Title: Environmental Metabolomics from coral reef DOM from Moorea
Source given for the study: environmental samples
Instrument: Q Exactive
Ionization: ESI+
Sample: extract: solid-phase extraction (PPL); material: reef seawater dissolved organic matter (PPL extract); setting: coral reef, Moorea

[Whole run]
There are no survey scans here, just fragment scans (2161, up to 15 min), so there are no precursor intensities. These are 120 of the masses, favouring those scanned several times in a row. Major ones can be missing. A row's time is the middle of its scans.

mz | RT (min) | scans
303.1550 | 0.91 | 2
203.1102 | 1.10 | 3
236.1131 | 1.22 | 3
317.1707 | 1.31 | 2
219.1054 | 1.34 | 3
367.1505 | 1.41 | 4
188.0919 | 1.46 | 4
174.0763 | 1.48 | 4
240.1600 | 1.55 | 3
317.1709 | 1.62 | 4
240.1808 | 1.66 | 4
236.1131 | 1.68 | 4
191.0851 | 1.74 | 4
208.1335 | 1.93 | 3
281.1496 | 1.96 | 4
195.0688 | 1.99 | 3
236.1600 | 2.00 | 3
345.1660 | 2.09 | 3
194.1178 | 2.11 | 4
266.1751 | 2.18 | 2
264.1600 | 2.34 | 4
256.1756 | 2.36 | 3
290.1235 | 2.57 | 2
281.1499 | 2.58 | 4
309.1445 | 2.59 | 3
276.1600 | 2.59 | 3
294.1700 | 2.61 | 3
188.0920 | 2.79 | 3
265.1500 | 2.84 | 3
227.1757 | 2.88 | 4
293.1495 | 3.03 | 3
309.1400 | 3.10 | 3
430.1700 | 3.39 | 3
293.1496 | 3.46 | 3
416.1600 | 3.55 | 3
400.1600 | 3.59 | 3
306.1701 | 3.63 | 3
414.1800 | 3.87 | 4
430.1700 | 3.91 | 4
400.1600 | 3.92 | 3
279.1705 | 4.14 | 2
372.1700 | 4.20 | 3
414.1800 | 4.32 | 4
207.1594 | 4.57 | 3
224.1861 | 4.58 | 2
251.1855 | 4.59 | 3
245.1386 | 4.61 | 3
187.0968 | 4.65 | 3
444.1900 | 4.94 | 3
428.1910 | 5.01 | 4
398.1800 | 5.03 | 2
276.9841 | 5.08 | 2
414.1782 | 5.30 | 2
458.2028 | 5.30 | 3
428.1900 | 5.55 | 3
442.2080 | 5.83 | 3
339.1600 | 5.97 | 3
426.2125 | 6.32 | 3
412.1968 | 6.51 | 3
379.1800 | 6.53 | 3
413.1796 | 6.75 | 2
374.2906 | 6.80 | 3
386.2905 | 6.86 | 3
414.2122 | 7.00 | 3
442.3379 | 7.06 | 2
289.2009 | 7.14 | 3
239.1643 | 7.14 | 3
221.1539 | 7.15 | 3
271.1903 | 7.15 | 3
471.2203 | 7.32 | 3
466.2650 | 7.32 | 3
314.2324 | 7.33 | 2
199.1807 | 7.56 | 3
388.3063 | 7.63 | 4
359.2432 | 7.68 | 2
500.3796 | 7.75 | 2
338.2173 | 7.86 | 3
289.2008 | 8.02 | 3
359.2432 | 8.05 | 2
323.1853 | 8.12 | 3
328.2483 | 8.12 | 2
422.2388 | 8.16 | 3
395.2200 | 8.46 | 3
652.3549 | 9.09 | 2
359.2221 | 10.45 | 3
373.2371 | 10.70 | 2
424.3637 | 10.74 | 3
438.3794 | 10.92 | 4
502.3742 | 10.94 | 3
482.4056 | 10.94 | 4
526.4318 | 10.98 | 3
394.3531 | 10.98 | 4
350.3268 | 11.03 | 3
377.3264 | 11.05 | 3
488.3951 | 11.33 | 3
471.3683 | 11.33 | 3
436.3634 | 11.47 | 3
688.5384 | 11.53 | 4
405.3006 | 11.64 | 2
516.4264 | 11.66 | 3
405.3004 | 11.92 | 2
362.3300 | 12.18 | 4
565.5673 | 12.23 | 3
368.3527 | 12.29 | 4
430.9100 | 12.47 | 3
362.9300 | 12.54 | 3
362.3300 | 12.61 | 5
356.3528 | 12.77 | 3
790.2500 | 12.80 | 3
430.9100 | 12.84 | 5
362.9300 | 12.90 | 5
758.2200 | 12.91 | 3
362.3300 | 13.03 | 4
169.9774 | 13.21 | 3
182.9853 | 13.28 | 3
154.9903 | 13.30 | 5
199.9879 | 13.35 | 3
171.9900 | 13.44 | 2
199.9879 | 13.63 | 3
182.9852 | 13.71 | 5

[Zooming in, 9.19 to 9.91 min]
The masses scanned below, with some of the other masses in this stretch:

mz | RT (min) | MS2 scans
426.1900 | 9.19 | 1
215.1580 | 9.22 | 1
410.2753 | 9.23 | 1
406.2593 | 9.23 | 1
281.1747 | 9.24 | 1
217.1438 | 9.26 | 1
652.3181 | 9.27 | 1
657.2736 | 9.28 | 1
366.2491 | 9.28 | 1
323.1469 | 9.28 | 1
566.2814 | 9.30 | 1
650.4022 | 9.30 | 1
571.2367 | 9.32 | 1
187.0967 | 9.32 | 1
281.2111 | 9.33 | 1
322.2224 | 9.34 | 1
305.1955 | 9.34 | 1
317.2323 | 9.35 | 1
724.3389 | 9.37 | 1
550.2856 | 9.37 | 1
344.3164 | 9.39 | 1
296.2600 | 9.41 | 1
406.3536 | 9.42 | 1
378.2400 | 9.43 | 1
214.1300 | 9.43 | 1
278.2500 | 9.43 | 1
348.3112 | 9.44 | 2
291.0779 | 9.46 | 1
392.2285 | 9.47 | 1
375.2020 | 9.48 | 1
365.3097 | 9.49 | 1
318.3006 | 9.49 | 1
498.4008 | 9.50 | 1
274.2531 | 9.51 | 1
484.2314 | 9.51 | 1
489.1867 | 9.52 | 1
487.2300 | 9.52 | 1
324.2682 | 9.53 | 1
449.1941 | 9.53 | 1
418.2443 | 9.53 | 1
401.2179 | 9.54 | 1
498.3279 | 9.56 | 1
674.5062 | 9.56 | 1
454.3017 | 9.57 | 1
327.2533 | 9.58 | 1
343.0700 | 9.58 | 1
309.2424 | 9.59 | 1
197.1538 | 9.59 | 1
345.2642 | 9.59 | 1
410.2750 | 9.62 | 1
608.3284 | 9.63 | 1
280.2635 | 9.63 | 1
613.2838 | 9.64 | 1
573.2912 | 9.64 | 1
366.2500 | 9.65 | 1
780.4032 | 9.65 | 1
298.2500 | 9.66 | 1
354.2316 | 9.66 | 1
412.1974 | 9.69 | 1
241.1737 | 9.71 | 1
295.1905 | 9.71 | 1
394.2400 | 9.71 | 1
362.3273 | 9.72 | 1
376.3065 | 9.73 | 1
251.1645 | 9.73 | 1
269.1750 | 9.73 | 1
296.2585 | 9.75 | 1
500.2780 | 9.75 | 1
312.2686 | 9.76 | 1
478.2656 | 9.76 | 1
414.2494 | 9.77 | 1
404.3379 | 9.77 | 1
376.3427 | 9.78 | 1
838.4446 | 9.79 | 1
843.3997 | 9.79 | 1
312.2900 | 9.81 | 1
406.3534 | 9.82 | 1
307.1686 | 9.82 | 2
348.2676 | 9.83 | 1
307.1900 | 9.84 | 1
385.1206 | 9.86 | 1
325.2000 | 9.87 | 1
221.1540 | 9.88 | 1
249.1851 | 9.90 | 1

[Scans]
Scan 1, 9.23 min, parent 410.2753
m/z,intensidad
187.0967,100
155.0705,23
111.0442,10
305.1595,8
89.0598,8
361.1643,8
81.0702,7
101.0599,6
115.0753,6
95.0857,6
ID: Tentatively CCCCCOCCOCCOCCOCCOC(=O)CCCCC(=O)O or a related isomer (C19H36O8, [M+NH4]+). Estimated probability 0.51.
Peak assignments: 81.0702: C6H9+; 89.0598: C4H9O2+; 95.0857: C7H11+; 101.0599: C5H9O2+; 111.0442: C6H7O2+; 115.0753: C6H11O2+; 155.0705: C8H11O3+; 187.0967: C9H15O4+

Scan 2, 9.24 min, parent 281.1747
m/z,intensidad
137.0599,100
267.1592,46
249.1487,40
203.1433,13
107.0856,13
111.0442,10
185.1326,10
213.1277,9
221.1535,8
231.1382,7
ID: Likely formula C16H24O4 ([M+H]+, ion C16H25O4+). Estimated probability 0.86.
Peak assignments: 107.0856: C8H11+; 111.0442: C6H7O2+; 137.0599: C8H9O2+; 185.1326: C14H17+; 203.1433: C14H19O+ loss of C2H6O3; 213.1277: C15H17O+; 221.1535: C14H21O2+ loss of C2H4O2; 231.1382: C15H19O2+; 249.1487: C15H21O3+ loss of CH4O; 267.1592: C15H23O4+ loss of CH2

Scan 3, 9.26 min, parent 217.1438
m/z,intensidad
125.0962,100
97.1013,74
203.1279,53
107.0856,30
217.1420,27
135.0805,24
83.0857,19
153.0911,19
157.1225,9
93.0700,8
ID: Likely Dimethyl azelate, COC(=O)CCCCCCCC(=O)OC (C11H20O4, [M+H]+). Estimated probability 0.71. Likely class: Fatty Acyls.
Peak assignments: 83.0857: C6H11+; 93.0700: C7H9+; 97.1013: C7H13+; 107.0856: C8H11+; 125.0962: C8H13O+ loss of C3H8O3; 135.0805: C9H11O+; 153.0911: C9H13O2+; 157.1225: C9H17O2+ (piece *CCCCCCCC(=O)OC); 203.1279: C10H19O4+ loss of CH2; 217.1420: C11H21O4+ (precursor)
Chance of each structure for C11H20O4 [M+H]+: Dimethyl azelate, COC(=O)CCCCCCCC(=O)OC, p=71%; 10-Methoxy-10-oxodecanoic acid, COC(=O)CCCCCCCCC(=O)O, p=4%; none of these, p=25%

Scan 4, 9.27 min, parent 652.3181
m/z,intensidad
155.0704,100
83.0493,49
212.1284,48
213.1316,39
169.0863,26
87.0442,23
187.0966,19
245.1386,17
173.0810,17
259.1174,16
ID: Composition C29H50NO15+; not identified further. Estimated probability 0.97. Likely class: Carboxylic acids and derivatives. This scan alone may not settle the call.
Peak assignments: 83.0493: C5H7O+; 87.0442: C4H7O2+; 155.0704: C8H11O3+; 169.0863: C9H13O3+; 173.0810: C8H13O4+; 187.0966: C9H15O4+; 212.1284: C11H18NO3+; 245.1386: C12H21O5+; 259.1174: C12H19O6+

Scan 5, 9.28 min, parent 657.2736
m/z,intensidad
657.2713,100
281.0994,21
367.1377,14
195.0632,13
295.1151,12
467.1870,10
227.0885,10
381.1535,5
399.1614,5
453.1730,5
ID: Formula: undetermined. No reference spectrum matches.

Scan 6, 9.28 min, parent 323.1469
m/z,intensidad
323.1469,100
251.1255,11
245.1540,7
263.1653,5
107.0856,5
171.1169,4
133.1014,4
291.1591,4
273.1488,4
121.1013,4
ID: Best ion formula, uncertain: C15H24NaO6+. This scan alone may not settle the call. Estimated probability 0.80.
Peak assignments: 107.0856: C8H11+; 121.1013: C9H13+; 133.1014: C10H13+; 171.1169: C13H15+; 251.1255: C12H20NaO4+ loss of C3H4O2; 323.1469: C15H24NaO6+ (precursor)

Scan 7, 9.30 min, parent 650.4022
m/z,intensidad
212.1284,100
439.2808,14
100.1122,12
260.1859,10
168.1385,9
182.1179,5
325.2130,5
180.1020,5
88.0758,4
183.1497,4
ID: By mass alone: 168.1385 C10H18NO+, 100.1122 C6H14N+. Ranked ion formulas (unconfirmed): C34H56N3O9+ 0.35. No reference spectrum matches.

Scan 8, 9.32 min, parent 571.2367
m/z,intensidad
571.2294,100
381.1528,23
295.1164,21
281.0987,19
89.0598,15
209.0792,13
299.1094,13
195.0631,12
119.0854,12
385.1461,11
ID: By mass alone: 119.0854 C9H11+, 89.0598 C4H9O2+. Often a marker: 89.0598 (polyethylene glycol unit); isomers are possible. Formula: undetermined. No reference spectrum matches.

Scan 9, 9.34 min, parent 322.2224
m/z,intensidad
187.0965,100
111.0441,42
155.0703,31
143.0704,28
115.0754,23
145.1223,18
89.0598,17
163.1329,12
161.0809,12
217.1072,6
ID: Composition C15H32NO6+; not identified further. Estimated probability 1.00.
Peak assignments: 89.0598: C4H9O2+; 111.0441: C6H7O2+; 115.0754: C6H11O2+; 143.0704: C7H11O3+; 145.1223: C8H17O2+; 155.0703: C8H11O3+; 161.0809: C7H13O4+; 163.1329: C8H19O3+

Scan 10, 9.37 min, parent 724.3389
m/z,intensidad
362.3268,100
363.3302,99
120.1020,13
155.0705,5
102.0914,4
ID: Composition C32H54NO17+; not identified further. Estimated probability 0.97. Likely class: Carboxylic acids and derivatives. This scan alone may not settle the call.
Peak assignments: 155.0705: C8H11O3+; 362.3268: C20H44NO4+

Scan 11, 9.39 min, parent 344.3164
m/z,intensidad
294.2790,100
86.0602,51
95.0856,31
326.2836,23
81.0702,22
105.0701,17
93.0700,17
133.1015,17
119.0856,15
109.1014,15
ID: Best ion formula, uncertain: C20H42NO3+. Estimated probability 0.89.
Peak assignments: 81.0702: C6H9+; 86.0602: C4H8NO+; 93.0700: C7H9+; 95.0856: C7H11+; 105.0701: C8H9+; 109.1014: C8H13+; 119.0856: C9H11+; 133.1015: C10H13+; 294.2790: C19H36NO+

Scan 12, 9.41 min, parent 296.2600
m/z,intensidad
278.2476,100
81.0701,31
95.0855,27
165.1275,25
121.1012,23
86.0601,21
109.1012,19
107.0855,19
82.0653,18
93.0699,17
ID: A weak lead: SPB 18:3;O2, C18H33NO2, [M+H]+. Estimated probability 0.62.
Peak assignments: 81.0701: C6H9+; 82.0653: C5H8N+; 86.0601: C4H8NO+; 93.0699: C7H9+; 95.0855: C7H11+; 107.0855: C8H11+; 109.1012: C8H13+; 121.1012: C9H13+; 165.1275: C11H17O+; 278.2476: C18H32NO+ loss of H2O

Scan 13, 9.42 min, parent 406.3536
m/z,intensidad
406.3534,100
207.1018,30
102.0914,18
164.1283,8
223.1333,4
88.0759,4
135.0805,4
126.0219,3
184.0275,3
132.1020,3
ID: Ranked ion formulas (unconfirmed): C22H48NO5+ 0.69. Assuming C22H48NO5+: assigned product ions: 164.1283 C7H18NO3+, 135.0805 C9H11O+. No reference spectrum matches.

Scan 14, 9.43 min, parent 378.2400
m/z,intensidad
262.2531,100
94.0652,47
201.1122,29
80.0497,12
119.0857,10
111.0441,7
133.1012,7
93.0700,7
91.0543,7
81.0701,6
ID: Best ion formula, uncertain: C18H37NO5P+.

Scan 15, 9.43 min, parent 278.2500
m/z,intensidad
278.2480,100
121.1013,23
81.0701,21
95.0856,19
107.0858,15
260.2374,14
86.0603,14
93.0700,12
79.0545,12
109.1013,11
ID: Elutes with scan 12, and together they fit one molecule, C18H33NO2, as [M+H]+ there and [M+H-H2O]+ here. Going by this scan only: By mass alone: 109.1013 C8H13+, 107.0858 C8H11+, 86.0603 C4H8NO+, 81.0701 C6H9+, 79.0545 C6H7+. Formula: undetermined. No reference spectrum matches.

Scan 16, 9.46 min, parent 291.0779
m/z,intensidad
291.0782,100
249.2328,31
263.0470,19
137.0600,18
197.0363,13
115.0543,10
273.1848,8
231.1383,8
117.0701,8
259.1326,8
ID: Losses from the precursor: C2H4 to 263.0470. By mass alone: 137.0600 C8H9O2+, 117.0701 C9H9+, 115.0543 C9H7+. Formula: undetermined. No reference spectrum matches.

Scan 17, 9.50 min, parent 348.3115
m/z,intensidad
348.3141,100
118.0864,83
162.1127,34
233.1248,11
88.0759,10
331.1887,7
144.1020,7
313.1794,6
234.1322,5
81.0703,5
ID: By mass alone: 162.1127 C7H16NO3+, 144.1020 C7H14NO2+, 118.0864 C5H12NO2+, 88.0759 C4H10NO+, 81.0703 C6H9+. Ranked ion formulas (unconfirmed): C19H42NO4+ 0.37. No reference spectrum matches.

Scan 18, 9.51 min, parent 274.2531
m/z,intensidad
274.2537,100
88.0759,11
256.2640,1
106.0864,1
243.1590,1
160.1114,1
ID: Best ion formula, uncertain: C19H32N+. This ion alone may not settle the call.

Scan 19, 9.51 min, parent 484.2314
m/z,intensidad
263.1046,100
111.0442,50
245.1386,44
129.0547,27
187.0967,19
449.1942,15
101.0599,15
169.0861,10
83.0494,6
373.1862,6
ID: Best ion formula, uncertain: C22H39KNO8+. This ion alone may not settle the call. Estimated probability 0.72.
Peak assignments: 83.0494: C5H7O+; 101.0599: C5H9O2+; 111.0442: C6H7O2+; 129.0547: C6H9O3+; 169.0861: C9H13O3+; 187.0967: C9H15O4+; 245.1386: C12H21O5+; 263.1046: C13H20KO3+; 373.1862: C18H29O8+; 449.1942: C22H34KO7+ loss of H2O + NH3

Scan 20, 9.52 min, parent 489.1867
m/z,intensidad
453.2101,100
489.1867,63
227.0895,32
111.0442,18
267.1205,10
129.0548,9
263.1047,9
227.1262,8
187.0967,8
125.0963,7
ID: Likely formula C21H35ClO9 ([M+Na]+, ion C21H35ClNaO9+). Estimated probability 0.75.
Peak assignments: 111.0442: C6H7O2+; 125.0963: C8H13O+; 129.0548: C6H9O3+; 187.0967: C9H15O4+; 227.0895: C9H16NaO5+; 227.1262: C10H20NaO4+; 267.1205: C12H20NaO5+; 453.2101: C21H34NaO9+ loss of HCl; 489.1867: C21H35ClNaO9+ (precursor)

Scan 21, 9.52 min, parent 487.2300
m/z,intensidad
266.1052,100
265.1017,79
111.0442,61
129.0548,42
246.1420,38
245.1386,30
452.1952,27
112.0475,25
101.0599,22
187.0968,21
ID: By mass alone: 129.0548 C6H9O3+, 111.0442 C6H7O2+, 101.0599 C5H9O2+. Formula: undetermined. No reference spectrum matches.

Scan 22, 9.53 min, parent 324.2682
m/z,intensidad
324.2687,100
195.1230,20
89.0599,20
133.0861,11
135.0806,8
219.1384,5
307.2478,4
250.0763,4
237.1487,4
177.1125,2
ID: By mass alone: 89.0599 C4H9O2+. Often a marker: 89.0599 (polyethylene glycol unit); isomers are possible. Formula: undetermined. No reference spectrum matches.

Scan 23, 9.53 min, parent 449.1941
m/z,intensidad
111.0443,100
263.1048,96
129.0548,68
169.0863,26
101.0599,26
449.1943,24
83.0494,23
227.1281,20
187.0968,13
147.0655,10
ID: Elutes with scan 20, and the two masses fit one molecule, C21H35ClO9, as [M+Na]+ there and [M+H-H2O]+ here. Going by this scan only: Likely formula C22H34O7 ([M+K]+, ion C22H34KO7+). This scan alone may not settle the call. Estimated probability 0.76.
Peak assignments: 83.0494: C5H7O+; 101.0599: C5H9O2+; 111.0443: C6H7O2+; 129.0548: C6H9O3+; 147.0655: C6H11O4+; 169.0863: C9H13O3+; 187.0968: C9H15O4+; 227.1281: C12H19O4+; 263.1048: C13H20KO3+; 449.1943: C22H34KO7+ (precursor)

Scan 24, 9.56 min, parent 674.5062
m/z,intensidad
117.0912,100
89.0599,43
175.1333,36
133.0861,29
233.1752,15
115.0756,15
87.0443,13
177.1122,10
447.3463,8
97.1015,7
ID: [M+NH4]+ of C33H68O12; probably PPG (11), CC(O)COC(C)COC(C)COC(C)COC(C)COC(C)COC(C)COC(C)COC(C)COC(C)COC(C)CO or a near isomer. Estimated probability 0.75. Likely class: Organooxygen compounds.
Peak assignments: 87.0443: C4H7O2+; 89.0599: C4H9O2+; 97.1015: C7H13+; 115.0756: C6H11O2+; 117.0912: C6H13O2+; 133.0861: C6H13O3+; 175.1333: C9H19O3+; 177.1122: C8H17O4+; 233.1752: C12H25O4+
Chance of each structure for C33H68O12 [M+NH4]+: PPG (11), CC(O)COC(C)COC(C)COC(C)COC(C)COC(C)COC(C)COC(C)COC(C)COC(C)COC(C)CO, p=50%; none of these, p=50%

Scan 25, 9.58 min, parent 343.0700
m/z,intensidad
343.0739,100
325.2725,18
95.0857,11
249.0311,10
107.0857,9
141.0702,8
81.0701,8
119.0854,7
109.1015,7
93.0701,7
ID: By mass alone: 141.0702 C11H9+, 119.0854 C9H11+, 109.1015 C8H13+, 107.0857 C8H11+, 95.0857 C7H11+, 93.0701 C7H9+, 81.0701 C6H9+. Formula: undetermined. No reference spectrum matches.

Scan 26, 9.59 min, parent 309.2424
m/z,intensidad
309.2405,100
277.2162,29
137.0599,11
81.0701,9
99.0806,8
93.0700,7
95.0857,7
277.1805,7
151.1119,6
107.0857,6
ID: Losses from the precursor: CH4O to 277.2162. Ranked ion formulas (unconfirmed): C19H33O3+ 0.86. Assuming C19H33O3+: fragment formulas: 277.2162 C18H29O2+, 151.1119 C10H15O+, 137.0599 C8H9O2+, 107.0857 C8H11+, 99.0806 C6H11O+, 95.0857 C7H11+, 93.0700 C7H9+, 81.0701 C6H9+. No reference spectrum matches. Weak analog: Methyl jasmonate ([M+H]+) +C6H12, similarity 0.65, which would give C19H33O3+.

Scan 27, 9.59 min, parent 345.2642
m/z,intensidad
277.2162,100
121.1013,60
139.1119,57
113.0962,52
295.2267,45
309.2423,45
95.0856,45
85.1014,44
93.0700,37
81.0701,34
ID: A weak lead: FA 18:1;O3 methyl ester, C19H36O5, [M+H]+. Estimated probability 0.54.
Peak assignments: 81.0701: C6H9+; 85.1014: C6H13+; 93.0700: C7H9+; 95.0856: C7H11+; 113.0962: C7H13O+; 121.1013: C9H13+; 139.1119: C9H15O+; 277.2162: C18H29O2+; 295.2267: C18H31O3+; 309.2423: C19H33O3+ loss of 2 H2O

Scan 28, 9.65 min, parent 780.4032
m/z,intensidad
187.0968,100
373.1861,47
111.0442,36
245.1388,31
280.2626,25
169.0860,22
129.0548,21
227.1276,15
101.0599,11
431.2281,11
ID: Likely formula C36H58O17 ([M+NH4]+, ion C36H62NO17+). Estimated probability 0.73.
Peak assignments: 101.0599: C5H9O2+; 111.0442: C6H7O2+; 129.0548: C6H9O3+; 169.0860: C9H13O3+; 187.0968: C9H15O4+; 227.1276: C12H19O4+; 245.1388: C12H21O5+; 373.1861: C18H29O8+; 431.2281: C21H35O9+

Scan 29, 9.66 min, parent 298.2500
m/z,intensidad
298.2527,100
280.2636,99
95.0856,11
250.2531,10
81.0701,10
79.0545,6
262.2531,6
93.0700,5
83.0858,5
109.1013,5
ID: By mass alone: 109.1013 C8H13+, 95.0856 C7H11+, 93.0700 C7H9+, 83.0858 C6H11+, 81.0701 C6H9+, 79.0545 C6H7+. Formula: undetermined. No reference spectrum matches.

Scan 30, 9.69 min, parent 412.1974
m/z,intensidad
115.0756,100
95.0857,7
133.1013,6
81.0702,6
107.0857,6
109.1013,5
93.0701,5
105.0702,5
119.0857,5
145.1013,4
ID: Likely formula C20H26O8 ([M+NH4]+, ion C20H30NO8+). This scan alone may not settle the call. Estimated probability 0.75.
Peak assignments: 81.0702: C6H9+; 93.0701: C7H9+; 95.0857: C7H11+; 105.0702: C8H9+; 107.0857: C8H11+; 109.1013: C8H13+; 115.0756: C6H11O2+; 119.0857: C9H11+; 133.1013: C10H13+; 145.1013: C11H13+

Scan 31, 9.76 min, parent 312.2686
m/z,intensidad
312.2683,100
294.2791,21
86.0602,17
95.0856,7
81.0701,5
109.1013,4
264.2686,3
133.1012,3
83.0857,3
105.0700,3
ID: By mass alone: 133.1012 C10H13+, 109.1013 C8H13+, 105.0700 C8H9+, 95.0856 C7H11+, 86.0602 C4H8NO+, 83.0857 C6H11+, 81.0701 C6H9+. Formula: undetermined. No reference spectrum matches.

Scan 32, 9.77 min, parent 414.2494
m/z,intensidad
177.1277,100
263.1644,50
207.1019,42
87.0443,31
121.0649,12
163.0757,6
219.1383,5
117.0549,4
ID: Likely formula C21H32O7 ([M+NH4]+, ion C21H36NO7+). Estimated probability 0.88. Likely class: Benzene and substituted derivatives.
Peak assignments: 87.0443: C4H7O2+; 117.0549: C5H9O3+; 121.0649: C8H9O+; 163.0757: C10H11O2+; 177.1277: C12H17O+; 207.1019: C12H15O3+; 219.1383: C14H19O2+; 263.1644: C16H23O3+

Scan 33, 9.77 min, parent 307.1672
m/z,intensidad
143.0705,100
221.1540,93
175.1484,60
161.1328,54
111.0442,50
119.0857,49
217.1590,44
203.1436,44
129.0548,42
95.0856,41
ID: Best ion formula, uncertain: C19H24NaO2+. This ion alone may not settle the call. Estimated probability 0.60.
Peak assignments: 95.0856: C7H11+; 111.0442: C6H7O2+; 119.0857: C9H11+; 161.1328: C12H17+; 175.1484: C13H19+; 203.1436: C14H19O+; 217.1590: C15H21O+ loss of C4H3NaO; 221.1540: C14H21O2+ loss of C5H3Na

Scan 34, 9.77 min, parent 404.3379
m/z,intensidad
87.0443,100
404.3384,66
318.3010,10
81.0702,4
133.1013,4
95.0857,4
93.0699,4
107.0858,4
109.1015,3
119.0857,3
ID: Best ion formula, uncertain: C22H46NO5+. Estimated probability 0.72.
Peak assignments: 87.0443: C4H7O2+; 318.3010: C18H40NO3+ loss of C4H6O2; 404.3384: C22H46NO5+ (precursor)

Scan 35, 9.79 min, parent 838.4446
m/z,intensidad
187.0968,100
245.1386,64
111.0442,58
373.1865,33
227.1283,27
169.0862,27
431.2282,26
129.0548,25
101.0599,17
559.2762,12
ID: Likely formula C39H64O18 ([M+NH4]+, ion C39H68NO18+). Estimated probability 0.82.
Peak assignments: 101.0599: C5H9O2+; 111.0442: C6H7O2+; 129.0548: C6H9O3+; 169.0862: C9H13O3+; 187.0968: C9H15O4+; 227.1283: C12H19O4+; 245.1386: C12H21O5+; 373.1865: C18H29O8+; 431.2282: C21H35O9+; 559.2762: C27H43O12+

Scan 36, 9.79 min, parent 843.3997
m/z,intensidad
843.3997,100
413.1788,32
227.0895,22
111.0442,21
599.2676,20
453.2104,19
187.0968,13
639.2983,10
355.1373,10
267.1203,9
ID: Appears at about the same time as scan 35, and the two masses fit one molecule, C39H64O18, as [M+NH4]+ there and [M+Na]+ here. So this ion is probably C39H64NaO18+.
Peak assignments: 111.0442: C6H7O2+; 187.0968: C9H15O4+; 227.0895: C9H16NaO5+; 267.1203: C12H20NaO5+; 355.1373: C15H24NaO8+; 413.1788: C18H30NaO9+; 453.2104: C21H34NaO9+; 599.2676: C27H44NaO13+; 639.2983: C30H48NaO13+; 843.3997: C39H64NaO18+ (precursor)

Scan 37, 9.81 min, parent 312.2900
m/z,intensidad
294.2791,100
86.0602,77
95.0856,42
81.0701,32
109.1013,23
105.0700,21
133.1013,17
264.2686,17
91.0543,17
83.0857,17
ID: A weak lead: SPB 19:2;O2, C19H37NO2, [M+H]+. Estimated probability 0.86.
Peak assignments: 81.0701: C6H9+; 83.0857: C6H11+; 86.0602: C4H8NO+; 91.0543: C7H7+; 95.0856: C7H11+; 105.0700: C8H9+; 109.1013: C8H13+; 133.1013: C10H13+; 264.2686: C18H34N+ loss of CH4O2; 294.2791: C19H36NO+ loss of H2O

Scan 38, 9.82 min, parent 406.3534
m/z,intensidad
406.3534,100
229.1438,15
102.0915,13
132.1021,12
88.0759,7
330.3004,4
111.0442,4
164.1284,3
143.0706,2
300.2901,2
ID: Likely formula C22H48NO5 ([M]+, ion C22H48NO5+). Estimated probability 0.88.
Peak assignments: 88.0759: C4H10NO+; 102.0915: C5H12NO+; 111.0442: C6H7O2+; 132.1021: C6H14NO2+; 143.0706: C7H11O3+; 164.1284: C7H18NO3+; 300.2901: C18H38NO2+; 330.3004: C19H40NO3+ loss of C3H8O2; 406.3534: C22H48NO5+ (precursor)

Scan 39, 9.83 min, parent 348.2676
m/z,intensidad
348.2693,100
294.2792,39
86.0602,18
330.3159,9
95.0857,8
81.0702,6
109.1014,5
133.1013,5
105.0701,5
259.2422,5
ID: By mass alone: 133.1013 C10H13+, 109.1014 C8H13+, 105.0701 C8H9+, 95.0857 C7H11+, 86.0602 C4H8NO+, 81.0702 C6H9+. Formula: undetermined. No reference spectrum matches.

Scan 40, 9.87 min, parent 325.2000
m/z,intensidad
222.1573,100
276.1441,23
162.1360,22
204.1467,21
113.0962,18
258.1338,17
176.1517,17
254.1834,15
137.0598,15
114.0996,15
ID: Best ion formula, uncertain: C18H29O5+. This scan alone may not settle the call. Some main peaks are unassigned, so the spectrum may be mixed.

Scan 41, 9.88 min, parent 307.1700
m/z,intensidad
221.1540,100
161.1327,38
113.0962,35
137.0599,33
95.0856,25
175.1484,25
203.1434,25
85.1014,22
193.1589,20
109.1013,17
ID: Ranked ion formulas (unconfirmed): C21H23O2+ 0.66. Assuming C21H23O2+: fragment formulas: 203.1434 C14H19O+, 175.1484 C13H19+, 161.1327 C12H17+, 137.0599 C8H9O2+, 113.0962 C7H13O+, 109.1013 C8H13+, 95.0856 C7H11+, 85.1014 C6H13+. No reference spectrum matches.

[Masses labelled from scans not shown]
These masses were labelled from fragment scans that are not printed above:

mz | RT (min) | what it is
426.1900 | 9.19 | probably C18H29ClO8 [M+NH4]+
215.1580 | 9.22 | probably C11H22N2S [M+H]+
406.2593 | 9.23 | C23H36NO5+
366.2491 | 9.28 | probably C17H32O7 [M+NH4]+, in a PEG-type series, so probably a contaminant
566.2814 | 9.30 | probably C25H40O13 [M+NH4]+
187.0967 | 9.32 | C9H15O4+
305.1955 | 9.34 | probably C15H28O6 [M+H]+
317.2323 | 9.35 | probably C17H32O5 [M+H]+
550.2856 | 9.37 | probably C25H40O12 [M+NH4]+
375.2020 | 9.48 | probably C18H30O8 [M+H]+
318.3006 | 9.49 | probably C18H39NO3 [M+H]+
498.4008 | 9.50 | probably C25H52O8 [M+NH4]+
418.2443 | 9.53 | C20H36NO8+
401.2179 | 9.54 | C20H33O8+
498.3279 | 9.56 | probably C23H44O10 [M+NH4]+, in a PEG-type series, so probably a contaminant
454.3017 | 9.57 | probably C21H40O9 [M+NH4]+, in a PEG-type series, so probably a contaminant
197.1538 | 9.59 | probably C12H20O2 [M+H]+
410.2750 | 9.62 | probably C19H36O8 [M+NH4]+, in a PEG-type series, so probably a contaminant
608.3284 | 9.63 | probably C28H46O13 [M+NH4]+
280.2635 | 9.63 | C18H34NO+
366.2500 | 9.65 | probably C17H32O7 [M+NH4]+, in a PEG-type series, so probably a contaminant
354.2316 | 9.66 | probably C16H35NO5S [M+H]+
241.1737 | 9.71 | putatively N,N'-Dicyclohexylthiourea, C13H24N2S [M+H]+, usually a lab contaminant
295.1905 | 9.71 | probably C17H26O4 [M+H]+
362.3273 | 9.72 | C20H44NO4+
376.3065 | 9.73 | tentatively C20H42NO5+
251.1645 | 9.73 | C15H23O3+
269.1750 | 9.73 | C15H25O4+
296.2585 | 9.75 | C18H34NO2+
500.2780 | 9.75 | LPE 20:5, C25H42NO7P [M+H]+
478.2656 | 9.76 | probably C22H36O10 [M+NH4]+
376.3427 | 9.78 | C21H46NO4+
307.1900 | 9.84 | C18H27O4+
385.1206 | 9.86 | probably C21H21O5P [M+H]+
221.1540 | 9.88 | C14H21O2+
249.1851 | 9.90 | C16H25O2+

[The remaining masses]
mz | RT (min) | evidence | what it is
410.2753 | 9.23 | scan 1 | tentatively CCCCCOCCOCCOCCOCCOC(=O)CCCCC(=O)O or an isomer, C19H36O8 [M+NH4]+, usually a lab contaminant
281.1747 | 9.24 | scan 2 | probably C16H24O4 [M+H]+
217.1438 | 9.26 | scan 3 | likely Dimethyl azelate, C11H20O4 [M+H]+
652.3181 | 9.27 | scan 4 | probably C29H50NO15+
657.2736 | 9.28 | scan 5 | not assigned
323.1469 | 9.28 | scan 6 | tentatively C15H24NaO6+
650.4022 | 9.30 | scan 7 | not assigned
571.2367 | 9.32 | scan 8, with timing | probably [M+Na]+ of the molecule that gives 566.2814 (C25H40O13)
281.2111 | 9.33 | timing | probably [M+H-2H2O]+ of the molecule that gives 317.2323 (C17H32O5)
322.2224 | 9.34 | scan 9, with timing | probably [M+NH4]+ of the molecule that gives 305.1955 (C15H28O6)
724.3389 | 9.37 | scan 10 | probably C32H54NO17+
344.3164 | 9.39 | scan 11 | tentatively C20H42NO3+
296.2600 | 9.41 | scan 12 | tentatively SPB 18:3;O2, C18H33NO2 [M+H]+
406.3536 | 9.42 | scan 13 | not assigned
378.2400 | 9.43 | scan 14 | tentatively C18H37NO5P+
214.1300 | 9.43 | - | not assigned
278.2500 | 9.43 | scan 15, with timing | probably [M+H-H2O]+ of the molecule that gives 296.2600 (tentatively SPB 18:3;O2)
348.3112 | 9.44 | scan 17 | not assigned
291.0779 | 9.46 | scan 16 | not assigned
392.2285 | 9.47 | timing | probably [M+NH4]+ of the molecule that gives 375.2020 (C18H30O8)
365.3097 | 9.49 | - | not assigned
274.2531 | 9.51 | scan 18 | tentatively C19H32N+
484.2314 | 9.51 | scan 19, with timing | tentatively C22H39KNO8+, though it may just be [M+NH4]+ of the molecule that gives 489.1867 (C21H35ClO9)
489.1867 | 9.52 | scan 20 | probably C21H35ClO9 [M+Na]+
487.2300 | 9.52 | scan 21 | not assigned
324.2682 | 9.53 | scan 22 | not assigned
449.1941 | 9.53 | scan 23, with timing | probably C22H34O7 [M+K]+, though it may just be [M+H-H2O]+ of the molecule that gives 489.1867 (C21H35ClO9)
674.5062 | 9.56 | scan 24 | likely PPG (11) or an isomer, C33H68O12 [M+NH4]+, usually a lab contaminant
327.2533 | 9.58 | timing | probably [M+H-H2O]+ of the molecule that gives 345.2642 (tentatively FA 18:1;O3 methyl ester)
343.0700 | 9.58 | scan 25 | not assigned
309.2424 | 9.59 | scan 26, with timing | probably [M+H-2H2O]+ of the molecule that gives 345.2642 (tentatively FA 18:1;O3 methyl ester)
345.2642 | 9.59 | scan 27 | tentatively FA 18:1;O3 methyl ester, C19H36O5 [M+H]+
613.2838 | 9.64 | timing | probably [M+Na]+ of the molecule that gives 608.3284 (C28H46O13)
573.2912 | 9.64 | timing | probably [M+H-H2O]+ of the molecule that gives 608.3284 (C28H46O13)
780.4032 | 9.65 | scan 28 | probably C36H58O17 [M+NH4]+
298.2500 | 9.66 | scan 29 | not assigned
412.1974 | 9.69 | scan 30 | probably C20H26O8 [M+NH4]+
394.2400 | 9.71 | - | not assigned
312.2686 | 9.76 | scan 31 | not assigned
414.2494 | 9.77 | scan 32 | probably C21H32O7 [M+NH4]+
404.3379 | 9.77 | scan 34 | tentatively C22H46NO5+
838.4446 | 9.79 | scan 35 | probably C39H64O18 [M+NH4]+
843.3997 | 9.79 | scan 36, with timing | probably [M+Na]+ of the molecule that gives 838.4446 (C39H64O18)
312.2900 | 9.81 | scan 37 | tentatively SPB 19:2;O2, C19H37NO2 [M+H]+
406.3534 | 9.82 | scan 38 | probably C22H48NO5 [M]+
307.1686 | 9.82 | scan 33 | tentatively C19H24NaO2+
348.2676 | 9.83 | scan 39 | not assigned
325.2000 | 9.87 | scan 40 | tentatively C18H29O5+ (the spectrum may be mixed)

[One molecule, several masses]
- At 9.30 min, 2 masses probably come from one molecule, C25H40O13: 566.2814 [M+NH4]+ and 571.2367 [M+Na]+.
- At 9.34 min, 2 masses probably come from one molecule, C15H28O6: 305.1955 [M+H]+ and 322.2224 [M+NH4]+.
- At 9.35 min, 2 masses probably come from one molecule, C17H32O5: 317.2323 [M+H]+ and 281.2111 [M+H-2H2O]+.
- At 9.41 min, 2 masses probably come from one molecule, tentatively SPB 18:3;O2 (C18H33NO2): 296.2600 [M+H]+ and 278.2500 [M+H-H2O]+.
- At 9.48 min, 2 masses probably come from one molecule, C18H30O8: 375.2020 [M+H]+ and 392.2285 [M+NH4]+.
- At 9.59 min, 3 masses probably come from one molecule, tentatively FA 18:1;O3 methyl ester (C19H36O5): 345.2642 [M+H]+, 327.2533 [M+H-H2O]+ and 309.2424 [M+H-2H2O]+.
- At 9.63 min, 3 masses probably come from one molecule, C28H46O13: 608.3284 [M+NH4]+, 613.2838 [M+Na]+ and 573.2912 [M+H-H2O]+.
- At 9.79 min, 2 masses probably come from one molecule, C39H64O18: 838.4446 [M+NH4]+ and 843.3997 [M+Na]+.